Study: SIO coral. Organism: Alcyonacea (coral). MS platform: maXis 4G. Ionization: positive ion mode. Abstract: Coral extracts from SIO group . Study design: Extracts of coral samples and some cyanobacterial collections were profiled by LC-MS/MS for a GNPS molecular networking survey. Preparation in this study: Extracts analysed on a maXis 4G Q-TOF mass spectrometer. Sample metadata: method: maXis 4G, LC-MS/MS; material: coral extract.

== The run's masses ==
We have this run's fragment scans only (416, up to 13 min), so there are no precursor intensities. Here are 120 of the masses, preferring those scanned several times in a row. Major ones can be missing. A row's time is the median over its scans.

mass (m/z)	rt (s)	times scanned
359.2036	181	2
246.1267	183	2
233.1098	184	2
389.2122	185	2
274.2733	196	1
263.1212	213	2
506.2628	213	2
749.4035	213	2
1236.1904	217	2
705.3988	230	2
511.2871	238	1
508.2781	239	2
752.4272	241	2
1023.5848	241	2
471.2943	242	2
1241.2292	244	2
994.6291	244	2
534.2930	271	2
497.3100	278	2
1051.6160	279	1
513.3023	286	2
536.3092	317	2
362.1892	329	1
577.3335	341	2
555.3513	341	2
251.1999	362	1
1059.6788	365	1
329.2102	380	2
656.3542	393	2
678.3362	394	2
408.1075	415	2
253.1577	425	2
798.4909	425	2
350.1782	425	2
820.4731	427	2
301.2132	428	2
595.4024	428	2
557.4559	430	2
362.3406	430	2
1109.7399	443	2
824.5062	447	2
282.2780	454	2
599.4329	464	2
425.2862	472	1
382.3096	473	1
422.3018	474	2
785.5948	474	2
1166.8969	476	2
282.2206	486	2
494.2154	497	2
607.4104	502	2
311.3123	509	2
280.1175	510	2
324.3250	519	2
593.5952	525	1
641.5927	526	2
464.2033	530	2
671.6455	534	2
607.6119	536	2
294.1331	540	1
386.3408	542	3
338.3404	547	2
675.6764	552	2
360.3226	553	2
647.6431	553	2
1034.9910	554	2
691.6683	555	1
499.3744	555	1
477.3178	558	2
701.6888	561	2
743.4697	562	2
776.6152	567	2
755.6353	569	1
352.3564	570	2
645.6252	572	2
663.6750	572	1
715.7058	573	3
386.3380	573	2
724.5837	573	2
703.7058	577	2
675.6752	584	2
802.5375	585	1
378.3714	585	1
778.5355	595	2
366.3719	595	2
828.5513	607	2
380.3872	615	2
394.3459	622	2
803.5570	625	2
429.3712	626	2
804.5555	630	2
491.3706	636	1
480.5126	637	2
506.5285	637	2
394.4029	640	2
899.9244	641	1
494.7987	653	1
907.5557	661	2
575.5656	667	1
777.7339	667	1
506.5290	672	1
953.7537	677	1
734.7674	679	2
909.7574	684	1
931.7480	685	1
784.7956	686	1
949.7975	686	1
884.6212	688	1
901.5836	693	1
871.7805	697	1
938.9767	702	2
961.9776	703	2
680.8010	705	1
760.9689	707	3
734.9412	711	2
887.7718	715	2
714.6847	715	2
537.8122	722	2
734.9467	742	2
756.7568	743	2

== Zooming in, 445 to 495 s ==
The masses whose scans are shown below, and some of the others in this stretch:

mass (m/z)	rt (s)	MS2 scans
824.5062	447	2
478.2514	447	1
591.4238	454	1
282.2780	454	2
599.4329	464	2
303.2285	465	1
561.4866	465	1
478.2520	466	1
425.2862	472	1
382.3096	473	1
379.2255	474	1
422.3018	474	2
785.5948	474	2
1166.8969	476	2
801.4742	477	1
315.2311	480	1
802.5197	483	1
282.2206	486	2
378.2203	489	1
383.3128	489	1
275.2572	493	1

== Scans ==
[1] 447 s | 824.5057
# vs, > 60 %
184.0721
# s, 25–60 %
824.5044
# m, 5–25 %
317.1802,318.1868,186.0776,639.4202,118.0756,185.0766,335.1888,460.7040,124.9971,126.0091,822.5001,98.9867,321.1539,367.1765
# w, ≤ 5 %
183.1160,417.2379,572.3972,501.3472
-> Ion formula probably C44H75NO11P+. Class: Glycerophospholipids.
Candidates for C44H74NO11P [M+H]+, with the chance of each: CCC=CCC=CCC=CCC=CCCCCC(=O)OC(COC(=O)CC=CCC1C(O)CC(O)C1C=CC(O)CCCCC)COP(=O)([O-])OCC[N+](C)(C)C: 0.14 | CCC=CCC=CCC=CCC=CCCCCC(=O)OCC(COP(=O)([O-])OCC[N+](C)(C)C)OC(=O)CC=CCC1C(O)CC(O)C1C=CC(O)CCCCC: 0.09 | none of these: 0.77
Fragment ions: 183.1160: C14H15+ | 184.0721: C5H15NO4P+ | 321.1539: C14H25O8+ | 417.2379: C21H38O6P+ | 501.3472: C31H50O3P+

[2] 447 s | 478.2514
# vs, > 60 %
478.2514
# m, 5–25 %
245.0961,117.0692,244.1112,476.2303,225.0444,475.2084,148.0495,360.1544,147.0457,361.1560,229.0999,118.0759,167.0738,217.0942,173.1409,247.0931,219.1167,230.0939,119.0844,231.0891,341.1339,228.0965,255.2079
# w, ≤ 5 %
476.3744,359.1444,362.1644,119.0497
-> By mass alone: 119.0844 C9H11+, 117.0692 C9H9+.

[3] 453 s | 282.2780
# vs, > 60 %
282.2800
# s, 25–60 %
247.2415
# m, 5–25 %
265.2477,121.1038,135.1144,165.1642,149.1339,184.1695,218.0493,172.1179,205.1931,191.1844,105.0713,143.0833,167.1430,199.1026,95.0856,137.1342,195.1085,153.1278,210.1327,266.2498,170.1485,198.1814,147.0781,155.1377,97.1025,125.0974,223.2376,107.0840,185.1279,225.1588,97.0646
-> Likely the lipid FA 18:1 amide (C18H35NO, [M+H]+).

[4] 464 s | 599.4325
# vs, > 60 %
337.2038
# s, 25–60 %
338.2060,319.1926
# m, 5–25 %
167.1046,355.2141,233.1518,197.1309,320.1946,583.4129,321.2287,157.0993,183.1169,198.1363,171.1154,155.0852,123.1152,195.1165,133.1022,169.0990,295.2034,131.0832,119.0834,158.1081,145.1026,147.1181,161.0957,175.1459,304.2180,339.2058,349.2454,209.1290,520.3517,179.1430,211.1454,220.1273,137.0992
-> By mass alone: 171.1154 C13H15+, 155.0852 C12H11+.

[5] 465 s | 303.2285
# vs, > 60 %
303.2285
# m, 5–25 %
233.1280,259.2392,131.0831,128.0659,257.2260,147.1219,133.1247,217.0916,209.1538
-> Ion formula probably C18H32NaO2+.

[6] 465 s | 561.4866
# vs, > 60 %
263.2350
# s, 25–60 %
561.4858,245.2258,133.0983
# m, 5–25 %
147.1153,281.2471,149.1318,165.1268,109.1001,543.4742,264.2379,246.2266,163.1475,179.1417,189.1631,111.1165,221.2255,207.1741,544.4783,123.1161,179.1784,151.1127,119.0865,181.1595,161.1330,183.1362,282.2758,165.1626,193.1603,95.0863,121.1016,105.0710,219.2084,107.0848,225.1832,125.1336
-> Ion formula C36H65O4+; adduct and structure open. Class: Fatty Acyls.
Fragment ions: 107.0848: C8H11+ | 109.1001: C8H13+ | 111.1165: C8H15+ | 121.1016: C9H13+ | 123.1161: C9H15+ | 149.1318: C11H17+ | 163.1475: C12H19+ | 165.1268: C11H17O+ | 165.1626: C12H21+ | 179.1417: C12H19O+ | 179.1784: C13H23+ | 189.1631: C14H21+ | 207.1741: C14H23O+ | 221.2255: C16H29+ | 225.1832: C14H25O2+ | 245.2258: C18H29+ | 263.2350: C18H31O+ | 281.2471: C18H33O2+ | 543.4742: C36H63O3+ loss of H2O | 561.4858: precursor

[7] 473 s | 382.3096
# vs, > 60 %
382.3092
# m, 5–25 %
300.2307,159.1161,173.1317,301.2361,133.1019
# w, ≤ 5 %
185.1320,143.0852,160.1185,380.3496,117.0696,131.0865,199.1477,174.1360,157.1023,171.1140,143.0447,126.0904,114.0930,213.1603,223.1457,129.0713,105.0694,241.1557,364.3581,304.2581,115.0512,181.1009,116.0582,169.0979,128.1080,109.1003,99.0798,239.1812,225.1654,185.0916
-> C26H40NO+; most likely C26H39NO as [M+H]+. No structure assigned. Class: Prenol lipids.
Candidates for C26H39NO [M+H]+, with the chance of each: CC(C)c1ccc2c(c1)CCC1C(C)(C(=O)NC3CCCCC3)CCCC21C: 0.48 | C=C1CC23CCC4C(C)(C(=O)NC5CCCCC5)CCCC4(C)C2=CCC1C3: 0.12 | none of these: 0.40
Fragment ions: 99.0798: C6H11O+ | 105.0694: C8H9+ | 109.1003: C8H13+ | 117.0696: C9H9+ | 126.0904: C7H12NO+ | 143.0852: C11H11+ | 159.1161: C12H15+ | 173.1317: C13H17+ | 181.1009: C14H13+ | 185.1320: C14H17+ | 199.1477: C15H19+ | 300.2307: C20H30NO+ loss of C6H10 | 382.3092: precursor

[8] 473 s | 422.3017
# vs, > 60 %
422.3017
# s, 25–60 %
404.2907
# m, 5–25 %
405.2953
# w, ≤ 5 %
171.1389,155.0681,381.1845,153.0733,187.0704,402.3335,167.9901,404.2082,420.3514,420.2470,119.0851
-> Losses from the precursor: H2O to 404.2907. Candidate ion formulas, none certain: C23H40N3O4+, score 0.66. If right, neutral C23H39N3O4, [M+H]+. Assuming C23H40N3O4+: fragments: 404.2907 C23H38N3O3+, 187.0704 C7H11N2O4+, 119.0851 C9H11+.

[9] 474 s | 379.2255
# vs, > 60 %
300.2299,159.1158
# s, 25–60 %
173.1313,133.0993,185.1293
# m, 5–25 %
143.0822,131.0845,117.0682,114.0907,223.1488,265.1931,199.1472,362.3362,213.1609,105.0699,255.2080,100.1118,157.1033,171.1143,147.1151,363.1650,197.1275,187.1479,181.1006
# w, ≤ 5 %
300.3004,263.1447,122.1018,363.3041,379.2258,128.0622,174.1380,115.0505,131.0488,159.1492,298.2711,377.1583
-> Ion formula probably C25H31O3+. Much of the strong signal is not assigned to this ion.

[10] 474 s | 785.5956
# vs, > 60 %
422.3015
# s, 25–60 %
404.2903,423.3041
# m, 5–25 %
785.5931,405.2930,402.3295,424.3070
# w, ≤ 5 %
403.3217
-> Comes out with scan 7, and the two masses fit one molecule, C26H39NO, as [M+H]+ there and [2M+Na]+ here. That would make the ion C52H78N2NaO2+.
Fragment ions: 404.2903: C26H39NNaO+ | 422.3015: C26H41NNaO2+ | 785.5931: precursor

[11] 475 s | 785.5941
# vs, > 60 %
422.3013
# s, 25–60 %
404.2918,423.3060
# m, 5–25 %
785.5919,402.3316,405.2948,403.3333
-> Appears at about the same time as scan 7, and the two masses fit one molecule, C26H39NO, as [M+H]+ there and [2M+Na]+ here. So this ion is probably C52H78N2NaO2+.
Fragment ions: 402.3316: C24H45NNaO2+ | 422.3013: C26H41NNaO2+ | 785.5919: precursor

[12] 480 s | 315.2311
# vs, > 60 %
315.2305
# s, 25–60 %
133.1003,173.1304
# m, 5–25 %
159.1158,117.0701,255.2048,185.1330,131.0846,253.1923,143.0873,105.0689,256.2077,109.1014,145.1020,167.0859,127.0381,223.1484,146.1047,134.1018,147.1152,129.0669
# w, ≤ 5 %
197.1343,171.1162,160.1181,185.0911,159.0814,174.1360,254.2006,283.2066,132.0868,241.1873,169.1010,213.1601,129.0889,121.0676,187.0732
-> By mass alone: 171.1162 C13H15+, 169.1010 C13H13+, 159.1158 C12H15+, 133.1003 C10H13+, 131.0846 C10H11+, 117.0701 C9H9+, 109.1014 C8H13+, 105.0689 C8H9+.

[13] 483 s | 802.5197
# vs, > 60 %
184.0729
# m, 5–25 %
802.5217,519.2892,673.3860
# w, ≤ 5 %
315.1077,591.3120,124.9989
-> Ion formula probably C42H77NO11P+.
Fragment ions: 124.9989: C2H6O4P+ | 184.0729: C5H15NO4P+ | 315.1077: C14H19O8+ | 519.2892: C22H48O11P+ | 802.5217: precursor

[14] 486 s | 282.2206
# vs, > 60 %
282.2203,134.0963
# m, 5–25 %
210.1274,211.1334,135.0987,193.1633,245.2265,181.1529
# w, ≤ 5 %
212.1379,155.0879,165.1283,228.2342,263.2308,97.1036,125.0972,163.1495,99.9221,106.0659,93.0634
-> [M+H]+ of C20H27N, probably DBDPA, CC(C)(C)c1ccc(Nc2ccc(C(C)(C)C)cc2)cc1. This scan alone may not settle the call.
Candidates for C20H27N [M+H]+, with the chance of each: DBDPA, CC(C)(C)c1ccc(Nc2ccc(C(C)(C)C)cc2)cc1: 0.78 | none of these: 0.22
Fragment ions: 134.0963: C9H12N+ | 210.1274: C15H16N+ loss of C5H12 | 282.2203: precursor

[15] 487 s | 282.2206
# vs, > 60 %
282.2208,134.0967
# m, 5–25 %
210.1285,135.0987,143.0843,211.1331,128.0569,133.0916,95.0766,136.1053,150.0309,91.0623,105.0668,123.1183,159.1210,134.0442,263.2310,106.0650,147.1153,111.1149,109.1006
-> [M+H]+ of C20H27N, probably DBDPA, CC(C)(C)c1ccc(Nc2ccc(C(C)(C)C)cc2)cc1.
Candidates for C20H27N [M+H]+, with the chance of each: DBDPA, CC(C)(C)c1ccc(Nc2ccc(C(C)(C)C)cc2)cc1: 0.83 | none of these: 0.17
Fragment ions: 106.0650: C7H8N+ | 109.1006: C8H13+ | 134.0967: C9H12N+ | 143.0843: C11H11+ | 282.2208: precursor

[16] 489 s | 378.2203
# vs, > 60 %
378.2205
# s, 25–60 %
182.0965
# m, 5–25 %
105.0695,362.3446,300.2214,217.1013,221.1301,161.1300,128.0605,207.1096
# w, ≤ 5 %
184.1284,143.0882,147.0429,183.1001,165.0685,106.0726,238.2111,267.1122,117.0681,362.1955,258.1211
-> By mass alone: 105.0695 C8H9+. Candidate ion formulas, none certain: C20H32N3O2S+, score 0.10.

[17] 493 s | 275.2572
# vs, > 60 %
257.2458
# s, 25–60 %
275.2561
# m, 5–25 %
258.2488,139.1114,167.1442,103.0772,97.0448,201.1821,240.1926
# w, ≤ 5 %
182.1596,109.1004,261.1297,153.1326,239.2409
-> Ion formula C16H35O3+; adduct and structure open. Another ion of the same compound would help confirm this.
Fragment ions: 109.1004: C8H13+ | 139.1114: C9H15O+ | 257.2458: C16H33O2+ loss of H2O | 275.2561: precursor

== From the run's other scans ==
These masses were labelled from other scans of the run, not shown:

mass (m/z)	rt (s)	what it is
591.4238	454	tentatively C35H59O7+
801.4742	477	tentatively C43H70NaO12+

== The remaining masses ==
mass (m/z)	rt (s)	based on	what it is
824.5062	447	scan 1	tentatively C44H75NO11P+
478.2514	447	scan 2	unknown
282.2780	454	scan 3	likely FA 18:1 amide, C18H35NO [M+H]+, usually a lab contaminant
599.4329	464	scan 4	unknown
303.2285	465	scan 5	tentatively C18H32NaO2+
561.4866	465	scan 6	C36H65O4+
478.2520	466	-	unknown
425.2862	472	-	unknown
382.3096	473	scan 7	probably C26H39NO [M+H]+
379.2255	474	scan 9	tentatively C25H31O3+ (the spectrum may be mixed)
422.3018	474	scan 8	unknown
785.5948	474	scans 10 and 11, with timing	probably [2M+Na]+ of the molecule that gives 382.3096 (C26H39NO)
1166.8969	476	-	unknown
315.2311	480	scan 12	unknown
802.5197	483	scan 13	tentatively C42H77NO11P+
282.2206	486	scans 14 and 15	likely DBDPA, C20H27N [M+H]+, usually a lab contaminant
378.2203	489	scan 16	unknown
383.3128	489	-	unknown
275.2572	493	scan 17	probably C16H35O3+

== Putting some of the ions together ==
- At 473 s, 2 masses probably come from one molecule, C26H39NO: 382.3096 [M+H]+ and 785.5948 [2M+Na]+.